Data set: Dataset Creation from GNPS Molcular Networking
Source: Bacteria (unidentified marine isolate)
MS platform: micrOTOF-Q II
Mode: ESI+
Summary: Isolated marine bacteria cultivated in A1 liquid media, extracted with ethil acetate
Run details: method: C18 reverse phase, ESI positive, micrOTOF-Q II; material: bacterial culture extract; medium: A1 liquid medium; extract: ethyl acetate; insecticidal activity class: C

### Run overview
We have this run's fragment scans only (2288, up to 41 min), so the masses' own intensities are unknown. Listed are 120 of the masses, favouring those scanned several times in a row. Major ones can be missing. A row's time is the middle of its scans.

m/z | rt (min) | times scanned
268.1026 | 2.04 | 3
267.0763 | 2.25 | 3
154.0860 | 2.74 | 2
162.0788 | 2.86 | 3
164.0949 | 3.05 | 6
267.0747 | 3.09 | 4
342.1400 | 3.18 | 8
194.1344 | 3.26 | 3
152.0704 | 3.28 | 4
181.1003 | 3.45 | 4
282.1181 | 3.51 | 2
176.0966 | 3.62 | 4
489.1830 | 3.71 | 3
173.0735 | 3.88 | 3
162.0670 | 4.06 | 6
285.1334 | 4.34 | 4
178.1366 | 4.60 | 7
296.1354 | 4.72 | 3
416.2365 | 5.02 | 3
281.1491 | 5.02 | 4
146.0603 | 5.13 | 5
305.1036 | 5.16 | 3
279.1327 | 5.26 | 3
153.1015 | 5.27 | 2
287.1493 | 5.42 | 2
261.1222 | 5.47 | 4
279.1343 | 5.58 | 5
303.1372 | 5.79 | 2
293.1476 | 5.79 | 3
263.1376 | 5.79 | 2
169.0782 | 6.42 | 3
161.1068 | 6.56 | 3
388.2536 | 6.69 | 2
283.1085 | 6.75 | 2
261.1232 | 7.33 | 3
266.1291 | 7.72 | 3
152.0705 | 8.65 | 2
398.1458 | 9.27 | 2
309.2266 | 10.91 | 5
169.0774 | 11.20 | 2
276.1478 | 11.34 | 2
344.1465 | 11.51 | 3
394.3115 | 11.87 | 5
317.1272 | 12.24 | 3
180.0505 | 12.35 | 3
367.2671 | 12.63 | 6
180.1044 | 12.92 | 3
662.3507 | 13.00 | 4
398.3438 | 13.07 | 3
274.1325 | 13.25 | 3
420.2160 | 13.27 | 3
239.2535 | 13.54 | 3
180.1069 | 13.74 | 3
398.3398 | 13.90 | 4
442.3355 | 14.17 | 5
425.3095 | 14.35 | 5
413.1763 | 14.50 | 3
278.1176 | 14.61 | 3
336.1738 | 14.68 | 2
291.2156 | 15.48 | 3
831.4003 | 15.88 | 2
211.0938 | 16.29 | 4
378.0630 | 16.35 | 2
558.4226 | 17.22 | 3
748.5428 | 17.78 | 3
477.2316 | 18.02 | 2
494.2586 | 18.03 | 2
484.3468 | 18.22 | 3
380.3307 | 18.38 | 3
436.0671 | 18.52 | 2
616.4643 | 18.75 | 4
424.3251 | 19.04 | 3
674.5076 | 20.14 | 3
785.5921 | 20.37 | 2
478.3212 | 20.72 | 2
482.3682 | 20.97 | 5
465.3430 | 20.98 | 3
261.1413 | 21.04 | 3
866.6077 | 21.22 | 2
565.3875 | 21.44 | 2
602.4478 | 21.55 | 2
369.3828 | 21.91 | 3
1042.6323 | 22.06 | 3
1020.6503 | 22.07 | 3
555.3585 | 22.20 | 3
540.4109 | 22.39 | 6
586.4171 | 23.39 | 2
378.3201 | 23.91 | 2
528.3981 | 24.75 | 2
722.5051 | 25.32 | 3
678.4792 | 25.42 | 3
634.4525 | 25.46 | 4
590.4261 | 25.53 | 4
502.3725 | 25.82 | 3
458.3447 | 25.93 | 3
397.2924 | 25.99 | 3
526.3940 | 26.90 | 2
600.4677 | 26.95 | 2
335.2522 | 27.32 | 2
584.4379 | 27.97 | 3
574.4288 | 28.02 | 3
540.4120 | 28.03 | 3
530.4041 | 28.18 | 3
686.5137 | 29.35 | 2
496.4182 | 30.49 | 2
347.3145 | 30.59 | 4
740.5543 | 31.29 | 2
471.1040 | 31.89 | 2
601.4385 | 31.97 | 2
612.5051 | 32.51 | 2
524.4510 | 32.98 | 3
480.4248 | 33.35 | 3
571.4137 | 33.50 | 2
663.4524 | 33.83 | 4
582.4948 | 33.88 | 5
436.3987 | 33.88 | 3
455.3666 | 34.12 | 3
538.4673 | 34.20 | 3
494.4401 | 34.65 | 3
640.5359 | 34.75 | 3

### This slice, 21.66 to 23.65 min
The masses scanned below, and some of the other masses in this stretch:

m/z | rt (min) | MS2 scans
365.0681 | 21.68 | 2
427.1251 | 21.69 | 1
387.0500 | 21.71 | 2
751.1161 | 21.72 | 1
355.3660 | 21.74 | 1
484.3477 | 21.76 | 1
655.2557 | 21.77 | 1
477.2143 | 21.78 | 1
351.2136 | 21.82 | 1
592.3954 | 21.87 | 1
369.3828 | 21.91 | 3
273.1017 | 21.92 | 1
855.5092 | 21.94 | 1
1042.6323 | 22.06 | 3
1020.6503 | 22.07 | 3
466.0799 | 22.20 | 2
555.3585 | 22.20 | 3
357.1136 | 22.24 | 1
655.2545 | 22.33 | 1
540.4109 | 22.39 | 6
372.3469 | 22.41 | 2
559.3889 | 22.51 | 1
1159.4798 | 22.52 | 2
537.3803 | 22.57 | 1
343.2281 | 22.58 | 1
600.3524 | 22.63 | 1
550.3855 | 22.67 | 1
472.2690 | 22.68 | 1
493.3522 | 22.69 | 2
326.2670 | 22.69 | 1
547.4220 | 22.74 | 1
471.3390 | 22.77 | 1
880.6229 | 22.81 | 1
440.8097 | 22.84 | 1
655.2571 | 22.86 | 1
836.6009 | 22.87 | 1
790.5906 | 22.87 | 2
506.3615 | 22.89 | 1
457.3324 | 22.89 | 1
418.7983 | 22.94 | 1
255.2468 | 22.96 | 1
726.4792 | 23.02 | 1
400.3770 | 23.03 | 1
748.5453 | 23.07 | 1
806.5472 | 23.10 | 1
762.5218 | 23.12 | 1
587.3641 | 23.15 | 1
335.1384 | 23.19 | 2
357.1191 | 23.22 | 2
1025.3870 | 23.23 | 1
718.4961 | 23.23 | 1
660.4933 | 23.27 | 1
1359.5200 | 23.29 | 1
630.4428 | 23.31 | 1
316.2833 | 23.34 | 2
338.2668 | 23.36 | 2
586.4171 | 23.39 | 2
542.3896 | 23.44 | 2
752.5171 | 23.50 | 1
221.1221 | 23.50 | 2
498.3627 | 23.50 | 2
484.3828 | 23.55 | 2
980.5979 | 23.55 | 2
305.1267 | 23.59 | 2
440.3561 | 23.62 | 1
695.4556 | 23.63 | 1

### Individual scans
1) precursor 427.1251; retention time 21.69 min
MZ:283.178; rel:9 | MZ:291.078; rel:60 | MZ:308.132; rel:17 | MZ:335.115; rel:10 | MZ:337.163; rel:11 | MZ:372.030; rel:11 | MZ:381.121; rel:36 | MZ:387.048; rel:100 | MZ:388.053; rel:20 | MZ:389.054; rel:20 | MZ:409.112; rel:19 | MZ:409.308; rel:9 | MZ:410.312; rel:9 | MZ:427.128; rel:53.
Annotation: Mass differences fit H2O to 409.112, CH2O2 to 381.121. Formula: undetermined. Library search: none.

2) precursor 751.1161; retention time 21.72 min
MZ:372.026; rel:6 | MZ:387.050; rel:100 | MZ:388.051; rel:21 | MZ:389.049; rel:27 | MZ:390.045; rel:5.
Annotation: Formula candidates: C35H27O19+, score 0.35. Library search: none.

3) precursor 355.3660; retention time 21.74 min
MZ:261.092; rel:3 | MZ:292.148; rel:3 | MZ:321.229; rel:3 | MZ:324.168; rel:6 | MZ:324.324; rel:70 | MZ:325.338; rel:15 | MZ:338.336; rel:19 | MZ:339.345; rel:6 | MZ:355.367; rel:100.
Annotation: Best ion formula, uncertain: C22H47N2O+. This scan alone may not settle the call. Estimated probability 0.59.
Peak formulas, by exact mass:
- m/z 324.324 C21H42NO+ (loss of CH5N)
- m/z 338.336 C22H44NO+ (loss of NH3)
- m/z 355.367 C22H47N2O+ precursor

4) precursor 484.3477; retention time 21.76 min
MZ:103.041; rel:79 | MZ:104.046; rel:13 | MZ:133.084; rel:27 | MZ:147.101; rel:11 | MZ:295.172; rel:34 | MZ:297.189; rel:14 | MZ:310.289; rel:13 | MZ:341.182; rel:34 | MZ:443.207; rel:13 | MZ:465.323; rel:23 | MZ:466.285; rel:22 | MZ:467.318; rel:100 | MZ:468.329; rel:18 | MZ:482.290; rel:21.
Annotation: Mass differences fit NH3 to 467.318. Formula candidates: C23H50NO9+, score 0.36. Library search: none.

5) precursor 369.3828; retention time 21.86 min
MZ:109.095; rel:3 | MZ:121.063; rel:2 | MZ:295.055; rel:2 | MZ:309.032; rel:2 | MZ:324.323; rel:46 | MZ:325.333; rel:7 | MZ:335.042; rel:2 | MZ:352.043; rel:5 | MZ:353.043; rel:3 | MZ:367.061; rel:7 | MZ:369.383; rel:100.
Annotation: Likely Stearamidopropyl dimethylamine, CCCCCCCCCCCCCCCCCC(=O)NCCCN(C)C or a close isomer (C23H48N2O, [M+H]+). This scan alone may not settle the call. Estimated probability 0.76.
Peak formulas, by exact mass:
- m/z 324.323 C21H42NO+ (loss of C2H7N)
- m/z 369.383 C23H49N2O+ precursor

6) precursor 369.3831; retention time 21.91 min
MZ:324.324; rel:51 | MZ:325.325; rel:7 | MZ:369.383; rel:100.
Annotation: Best ion formula, uncertain: C23H49N2O+. This scan alone may not settle the call. Estimated probability 0.86.
Peak formulas, by exact mass:
- m/z 324.324 C21H42NO+ (loss of C2H7N)
- m/z 369.383 C23H49N2O+ precursor
Structure candidates for C23H48N2O [M+H]+, most likely first:
- Stearamidopropyl dimethylamine, CCCCCCCCCCCCCCCCCC(=O)NCCCN(C)C, p=40%
- N-[3-(dimethylamino)propyl]-16-methylheptadecanamide, CC(C)CCCCCCCCCCCCCCC(=O)NCCCN(C)C, p=9%
- N-[1-(dimethylamino)propan-2-yl]octadecanamide, CCCCCCCCCCCCCCCCCC(=O)NC(C)CN(C)C, p=3%
- not listed, p=48%

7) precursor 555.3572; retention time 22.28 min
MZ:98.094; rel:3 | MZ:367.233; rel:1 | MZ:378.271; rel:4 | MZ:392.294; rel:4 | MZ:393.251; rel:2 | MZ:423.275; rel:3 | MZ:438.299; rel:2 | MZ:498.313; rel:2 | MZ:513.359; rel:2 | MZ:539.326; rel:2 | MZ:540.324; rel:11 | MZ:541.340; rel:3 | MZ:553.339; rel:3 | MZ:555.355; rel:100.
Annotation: Small ions: 98.094 C6H12N+. Formula: undetermined. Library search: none.

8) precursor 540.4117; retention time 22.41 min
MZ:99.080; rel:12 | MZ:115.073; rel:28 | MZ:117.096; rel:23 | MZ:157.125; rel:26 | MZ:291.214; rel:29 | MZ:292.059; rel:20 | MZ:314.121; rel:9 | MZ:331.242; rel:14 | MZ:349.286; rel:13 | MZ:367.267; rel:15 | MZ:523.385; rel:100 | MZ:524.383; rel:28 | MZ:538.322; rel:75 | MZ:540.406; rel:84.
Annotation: Mass differences fit NH3 to 523.385. Formula: undetermined. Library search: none.

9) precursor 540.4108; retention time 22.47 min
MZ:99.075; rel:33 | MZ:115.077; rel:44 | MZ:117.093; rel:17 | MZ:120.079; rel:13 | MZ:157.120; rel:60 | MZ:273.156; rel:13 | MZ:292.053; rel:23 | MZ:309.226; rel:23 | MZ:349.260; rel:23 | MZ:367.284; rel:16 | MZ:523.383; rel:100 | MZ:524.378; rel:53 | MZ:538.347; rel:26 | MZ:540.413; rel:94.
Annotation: Mass differences fit NH3 to 523.383. Small ions: 115.077 C6H11O2+. Formula candidates: C33H54N3O3+, score 0.19. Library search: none.

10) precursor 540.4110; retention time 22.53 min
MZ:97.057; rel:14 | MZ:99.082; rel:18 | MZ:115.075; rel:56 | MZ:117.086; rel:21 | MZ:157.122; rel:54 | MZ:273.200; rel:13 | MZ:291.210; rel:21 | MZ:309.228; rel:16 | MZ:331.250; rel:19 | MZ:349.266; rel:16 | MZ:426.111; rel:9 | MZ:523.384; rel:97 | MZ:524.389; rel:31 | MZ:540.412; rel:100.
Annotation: Mass differences fit NH3 to 523.384. Small ions: 99.082 C6H11O+. Formula: undetermined. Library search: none.

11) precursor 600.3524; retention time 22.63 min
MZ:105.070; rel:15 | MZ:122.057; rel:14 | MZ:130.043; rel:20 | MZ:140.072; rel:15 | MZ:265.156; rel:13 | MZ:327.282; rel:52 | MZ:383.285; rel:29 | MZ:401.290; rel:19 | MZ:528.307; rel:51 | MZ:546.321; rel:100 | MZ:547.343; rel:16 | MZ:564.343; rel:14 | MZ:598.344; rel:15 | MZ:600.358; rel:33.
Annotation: Mass differences fit 3 H2O to 546.321. Formula: undetermined. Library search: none.

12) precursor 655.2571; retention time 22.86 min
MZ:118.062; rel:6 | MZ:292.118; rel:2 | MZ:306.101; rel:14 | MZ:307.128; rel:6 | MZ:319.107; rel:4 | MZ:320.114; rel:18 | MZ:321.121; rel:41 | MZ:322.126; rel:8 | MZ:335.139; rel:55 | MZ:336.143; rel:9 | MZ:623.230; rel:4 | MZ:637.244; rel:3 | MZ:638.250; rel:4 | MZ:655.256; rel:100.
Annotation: Formula candidates: C29H44NaO15+, score 0.53. Top candidate: [M+Na]+ of C29H44O15. If C29H44NaO15+: fragment formulas: 637.244 C29H42NaO14+, 623.230 C28H40NaO14+. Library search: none.

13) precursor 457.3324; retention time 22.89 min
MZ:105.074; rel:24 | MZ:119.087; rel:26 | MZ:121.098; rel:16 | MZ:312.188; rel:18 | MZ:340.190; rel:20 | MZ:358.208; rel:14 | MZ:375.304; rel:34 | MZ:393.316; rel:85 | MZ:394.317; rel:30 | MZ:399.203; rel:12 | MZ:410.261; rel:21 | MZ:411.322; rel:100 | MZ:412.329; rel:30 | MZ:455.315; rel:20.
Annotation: Best ion formula, uncertain: C29H45O4+. Estimated probability 0.86.
Peak formulas, by exact mass:
- m/z 375.304 C28H39+
- m/z 393.316 C28H41O+ (loss of CH2O2 + H2O)
- m/z 411.322 C28H43O2+ (loss of CH2O2)

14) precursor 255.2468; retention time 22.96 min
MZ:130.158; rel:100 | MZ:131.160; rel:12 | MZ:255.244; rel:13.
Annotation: C15H31N2O+; most likely C15H30N2O as [M+H]+. No structure assigned. Estimated probability 0.99.
Peak formulas, by exact mass:
- m/z 130.158 C8H20N+
- m/z 255.244 C15H31N2O+ precursor
Structure candidates for C15H30N2O [M+H]+, most likely first:
- 1,1-dibutyl-3-cyclohexylurea, CCCCN(CCCC)C(=O)NC1CCCCC1, p=12%
- 3-cyclohexyl-1,1-bis(2-methylpropyl)urea, CC(C)CN(CC(C)C)C(=O)NC1CCCCC1, p=5%
- not listed, p=83%

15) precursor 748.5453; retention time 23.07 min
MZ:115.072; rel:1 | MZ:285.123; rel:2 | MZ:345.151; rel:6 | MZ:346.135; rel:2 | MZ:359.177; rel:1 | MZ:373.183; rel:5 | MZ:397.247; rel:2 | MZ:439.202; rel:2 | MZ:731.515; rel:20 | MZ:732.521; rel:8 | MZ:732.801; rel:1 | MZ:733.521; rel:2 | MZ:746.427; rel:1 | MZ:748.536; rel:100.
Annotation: Mass differences fit NH3 to 731.515. Formula candidates: C42H74N3O8+, score 0.23. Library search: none.

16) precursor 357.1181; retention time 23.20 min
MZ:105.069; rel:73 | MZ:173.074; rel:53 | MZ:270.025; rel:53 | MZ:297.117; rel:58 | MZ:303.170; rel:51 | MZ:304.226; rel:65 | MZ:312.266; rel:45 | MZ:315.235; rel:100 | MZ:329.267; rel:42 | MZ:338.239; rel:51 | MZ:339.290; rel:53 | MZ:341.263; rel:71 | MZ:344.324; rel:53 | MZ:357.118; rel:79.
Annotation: Best ion formula, uncertain: C20H18N2NaO3+. Another ion of the same compound would help confirm this. Much of the strong signal is not assigned to this ion.

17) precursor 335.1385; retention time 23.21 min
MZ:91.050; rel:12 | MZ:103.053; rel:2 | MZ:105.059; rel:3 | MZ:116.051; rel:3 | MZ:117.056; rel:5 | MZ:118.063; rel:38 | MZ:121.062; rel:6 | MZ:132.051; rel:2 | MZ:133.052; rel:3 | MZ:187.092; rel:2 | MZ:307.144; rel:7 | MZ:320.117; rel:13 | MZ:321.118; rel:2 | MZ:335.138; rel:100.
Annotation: C20H19N2O3+; most likely C20H18N2O3 as [M+H]+. No structure assigned. Estimated probability 0.83.
Peak formulas, by exact mass:
- m/z 91.050 C2H7N2O2+
- m/z 103.053 C8H7+
- m/z 116.051 C8H6N+
- m/z 118.063 C8H8N+
- m/z 121.062 C3H9N2O3+
- m/z 307.144 C19H19N2O2+ (loss of CO)
- m/z 335.138 C20H19N2O3+ precursor
Structure candidates for C20H18N2O3 [M+H]+, most likely first:
- COc1ccc(C=c2[nH]c(=O)c(=Cc3ccccc3)nc2OC)cc1, p=9%
- COc1ccc(C=c2[nH]c(=O)c(=Cc3ccccc3)n(C)c2=O)cc1, p=5%
- not listed, p=86%

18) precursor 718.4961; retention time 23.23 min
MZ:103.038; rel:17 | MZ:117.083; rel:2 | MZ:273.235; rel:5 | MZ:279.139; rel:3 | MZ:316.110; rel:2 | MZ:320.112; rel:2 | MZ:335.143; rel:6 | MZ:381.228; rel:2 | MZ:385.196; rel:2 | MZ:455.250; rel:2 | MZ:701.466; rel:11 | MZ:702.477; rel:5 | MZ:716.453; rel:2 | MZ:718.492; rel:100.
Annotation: Mass differences fit NH3 to 701.466. Small ions: 103.038 C4H7O3+. Formula candidates: C38H73NO9P+, score 0.21. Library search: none.

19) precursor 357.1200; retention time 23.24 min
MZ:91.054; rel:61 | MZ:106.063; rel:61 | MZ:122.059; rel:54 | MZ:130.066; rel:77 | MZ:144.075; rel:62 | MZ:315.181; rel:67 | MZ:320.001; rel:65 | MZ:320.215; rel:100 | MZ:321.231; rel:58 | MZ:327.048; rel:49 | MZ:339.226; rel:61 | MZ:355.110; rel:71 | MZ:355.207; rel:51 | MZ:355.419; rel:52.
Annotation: Elutes with scan 17, and together they fit one molecule, C20H18N2O3, as [M+H]+ there and [M+Na]+ here. So this ion is probably C20H18N2NaO3+.

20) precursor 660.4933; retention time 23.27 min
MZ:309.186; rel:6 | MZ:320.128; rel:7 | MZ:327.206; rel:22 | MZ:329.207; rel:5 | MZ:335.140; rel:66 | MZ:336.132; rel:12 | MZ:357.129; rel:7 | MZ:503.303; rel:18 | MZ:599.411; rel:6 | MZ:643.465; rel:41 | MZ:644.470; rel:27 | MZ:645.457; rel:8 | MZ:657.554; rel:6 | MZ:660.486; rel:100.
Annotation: Best ion formula, uncertain: C32H70NO12+. This scan alone may not settle the call.

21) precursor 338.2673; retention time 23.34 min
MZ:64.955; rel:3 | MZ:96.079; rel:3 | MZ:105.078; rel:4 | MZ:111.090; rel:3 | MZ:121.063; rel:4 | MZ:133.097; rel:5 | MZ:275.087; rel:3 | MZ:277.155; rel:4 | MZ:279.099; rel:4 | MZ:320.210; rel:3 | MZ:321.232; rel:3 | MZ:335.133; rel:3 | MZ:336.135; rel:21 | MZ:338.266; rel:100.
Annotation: Best ion formula, uncertain: C18H37NNaO3+. Another ion of the same compound would help confirm this.

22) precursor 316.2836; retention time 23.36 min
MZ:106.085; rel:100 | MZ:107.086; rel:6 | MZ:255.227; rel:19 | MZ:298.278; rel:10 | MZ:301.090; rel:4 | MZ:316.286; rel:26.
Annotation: Ion formula C18H38NO3+; adduct and structure open. This scan alone may not settle the call. Estimated probability 0.91.
Peak formulas, by exact mass:
- m/z 106.085 C4H12NO2+
- m/z 316.286 C18H38NO3+ precursor

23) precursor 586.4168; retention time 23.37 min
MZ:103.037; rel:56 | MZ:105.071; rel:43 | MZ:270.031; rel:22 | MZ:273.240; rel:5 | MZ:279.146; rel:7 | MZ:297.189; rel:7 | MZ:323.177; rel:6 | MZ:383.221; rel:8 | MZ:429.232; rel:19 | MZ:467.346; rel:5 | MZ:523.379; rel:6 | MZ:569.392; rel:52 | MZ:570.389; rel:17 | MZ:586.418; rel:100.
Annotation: Mass differences fit NH3 to 569.392. Small ions: 103.037 C4H7O3+. Formula candidates: C32H57N3NaO5+, score 0.11. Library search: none.

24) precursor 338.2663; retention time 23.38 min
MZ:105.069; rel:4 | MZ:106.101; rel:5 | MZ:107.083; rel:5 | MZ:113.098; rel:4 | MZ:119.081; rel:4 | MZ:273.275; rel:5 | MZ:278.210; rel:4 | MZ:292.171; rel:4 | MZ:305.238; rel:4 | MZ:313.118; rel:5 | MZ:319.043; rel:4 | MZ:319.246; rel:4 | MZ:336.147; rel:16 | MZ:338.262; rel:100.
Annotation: Ion formula C18H37NNaO3+; adduct and structure open. Another ion of the same compound would help confirm this.

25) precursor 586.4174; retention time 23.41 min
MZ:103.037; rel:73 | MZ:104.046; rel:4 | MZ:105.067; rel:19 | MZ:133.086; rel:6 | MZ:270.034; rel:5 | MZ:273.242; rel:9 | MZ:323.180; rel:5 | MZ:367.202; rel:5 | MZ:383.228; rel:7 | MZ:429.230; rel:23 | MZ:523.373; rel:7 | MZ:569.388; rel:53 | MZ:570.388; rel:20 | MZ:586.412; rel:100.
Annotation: Mass differences fit NH3 to 569.388. Small ions: 103.037 C4H7O3+. Formula candidates: C32H57N3NaO5+, score 0.16. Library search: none.

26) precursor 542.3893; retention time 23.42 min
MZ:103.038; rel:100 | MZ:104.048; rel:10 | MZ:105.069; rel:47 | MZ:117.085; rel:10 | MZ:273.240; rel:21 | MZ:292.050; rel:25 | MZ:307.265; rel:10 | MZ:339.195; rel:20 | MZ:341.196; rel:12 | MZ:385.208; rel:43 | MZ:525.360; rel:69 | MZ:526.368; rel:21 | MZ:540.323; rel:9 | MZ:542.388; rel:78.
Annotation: Mass differences fit NH3 to 525.360. Small ions: 103.038 C4H7O3+. Formula candidates: C32H52N3O4+, score 0.27. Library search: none.

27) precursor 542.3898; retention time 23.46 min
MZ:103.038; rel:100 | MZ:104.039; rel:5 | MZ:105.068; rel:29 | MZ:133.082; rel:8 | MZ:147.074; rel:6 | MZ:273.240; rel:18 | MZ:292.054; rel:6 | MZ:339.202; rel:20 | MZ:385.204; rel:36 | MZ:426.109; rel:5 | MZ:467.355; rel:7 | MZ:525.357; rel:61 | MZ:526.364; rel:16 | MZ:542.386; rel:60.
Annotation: Mass differences fit NH3 to 525.357. Small ions: 147.074 C5H11N2O3+, 103.038 C4H7O3+. Formula: undetermined. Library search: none.

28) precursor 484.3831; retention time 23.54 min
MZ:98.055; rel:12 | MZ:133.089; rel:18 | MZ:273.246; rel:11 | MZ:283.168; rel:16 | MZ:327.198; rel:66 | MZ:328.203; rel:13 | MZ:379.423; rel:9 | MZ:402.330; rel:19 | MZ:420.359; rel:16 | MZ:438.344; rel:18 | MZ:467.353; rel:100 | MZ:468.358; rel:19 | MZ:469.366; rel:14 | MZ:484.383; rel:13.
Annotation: C24H54NO8+; most likely C24H50O8 as [M+NH4]+. No structure assigned. This scan alone may not settle the call. Estimated probability 0.91.
Peak formulas, by exact mass:
- m/z 327.198 C14H31O8+
- m/z 438.344 C22H48NO7+ (loss of C2H6O)
- m/z 467.353 C24H51O8+ (loss of NH3)
- m/z 484.383 C24H54NO8+ precursor
Structure candidates for C24H50O8 [M+NH4]+, most likely first:
- CCCCCCCCCCOCCOCCOCCOCCOCCOCCOCCO, p=44%
- CC(C)CCCCCCCOCCOCCOCCOCCOCCOCCOCCO, p=9%
- not listed, p=47%

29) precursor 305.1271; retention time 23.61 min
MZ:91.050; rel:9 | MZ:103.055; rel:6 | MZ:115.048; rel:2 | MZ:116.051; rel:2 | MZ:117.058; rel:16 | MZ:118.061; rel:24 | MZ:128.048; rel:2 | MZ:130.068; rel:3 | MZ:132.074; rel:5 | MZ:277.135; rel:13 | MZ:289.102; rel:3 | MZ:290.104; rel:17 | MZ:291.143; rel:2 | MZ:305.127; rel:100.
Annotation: Formula candidates: C11H21N4O4S+, score 0.10. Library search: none.

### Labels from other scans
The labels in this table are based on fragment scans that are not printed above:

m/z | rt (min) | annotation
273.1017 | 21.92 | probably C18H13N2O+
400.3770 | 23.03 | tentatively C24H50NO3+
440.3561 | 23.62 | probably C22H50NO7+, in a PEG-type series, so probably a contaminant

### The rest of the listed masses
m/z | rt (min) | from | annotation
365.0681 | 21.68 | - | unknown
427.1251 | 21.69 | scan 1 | unknown
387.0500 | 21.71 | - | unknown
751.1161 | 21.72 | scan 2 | unknown
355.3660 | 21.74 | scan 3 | tentatively C22H47N2O+
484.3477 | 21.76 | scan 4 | unknown
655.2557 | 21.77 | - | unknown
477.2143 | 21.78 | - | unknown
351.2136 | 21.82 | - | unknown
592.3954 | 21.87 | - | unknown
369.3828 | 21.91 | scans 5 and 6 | likely Stearamidopropyl dimethylamine or an isomer, C23H48N2O [M+H]+, usually a lab contaminant
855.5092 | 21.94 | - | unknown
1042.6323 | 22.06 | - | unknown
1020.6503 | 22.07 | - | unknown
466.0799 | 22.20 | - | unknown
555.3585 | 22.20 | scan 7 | unknown
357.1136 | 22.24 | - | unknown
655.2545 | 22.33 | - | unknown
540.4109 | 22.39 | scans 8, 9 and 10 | unknown
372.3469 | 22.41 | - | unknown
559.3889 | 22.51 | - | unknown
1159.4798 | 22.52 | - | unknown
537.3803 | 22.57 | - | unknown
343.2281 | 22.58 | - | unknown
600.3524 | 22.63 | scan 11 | unknown
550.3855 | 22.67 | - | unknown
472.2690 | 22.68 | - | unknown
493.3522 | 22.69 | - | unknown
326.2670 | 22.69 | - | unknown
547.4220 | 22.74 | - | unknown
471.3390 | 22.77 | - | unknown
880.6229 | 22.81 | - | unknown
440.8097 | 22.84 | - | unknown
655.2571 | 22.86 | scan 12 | unknown
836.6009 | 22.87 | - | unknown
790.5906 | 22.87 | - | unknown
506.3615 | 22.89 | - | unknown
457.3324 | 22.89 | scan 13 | tentatively C29H45O4+
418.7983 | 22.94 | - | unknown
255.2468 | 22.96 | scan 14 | probably C15H30N2O [M+H]+
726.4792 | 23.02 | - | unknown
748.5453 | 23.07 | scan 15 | unknown
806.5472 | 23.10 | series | probably an ethoxylated polymer, one of a series with steps of C2H4O
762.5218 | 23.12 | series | probably an ethoxylated polymer, one of a series with steps of C2H4O
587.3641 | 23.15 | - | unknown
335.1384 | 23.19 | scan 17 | probably C20H18N2O3 [M+H]+
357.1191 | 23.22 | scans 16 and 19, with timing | probably [M+Na]+ of the molecule that gives 335.1384 (C20H18N2O3)
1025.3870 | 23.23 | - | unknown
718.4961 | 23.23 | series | probably an ethoxylated polymer, one of a series with steps of C2H4O
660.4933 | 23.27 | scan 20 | tentatively C32H70NO12+, in a PEG-type series, so probably a contaminant
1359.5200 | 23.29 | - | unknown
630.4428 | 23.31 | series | probably an ethoxylated polymer, one of a series with steps of C2H4O
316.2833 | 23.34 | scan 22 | probably C18H38NO3+
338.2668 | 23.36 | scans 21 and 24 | tentatively C18H37NNaO3+
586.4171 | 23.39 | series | probably an ethoxylated polymer, one of a series with steps of C2H4O
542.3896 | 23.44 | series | probably an ethoxylated polymer, one of a series with steps of C2H4O
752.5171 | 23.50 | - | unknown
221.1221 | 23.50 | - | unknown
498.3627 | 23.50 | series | probably an ethoxylated polymer, one of a series with steps of C2H4O
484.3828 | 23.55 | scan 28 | probably C24H50O8 [M+NH4]+, in a PEG-type series, so probably a contaminant
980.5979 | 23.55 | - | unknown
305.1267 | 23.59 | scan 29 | unknown
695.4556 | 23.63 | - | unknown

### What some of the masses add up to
- At 23.19 min, 2 masses probably come from one molecule, C20H18N2O3: 335.1384 [M+H]+ and 357.1191 [M+Na]+.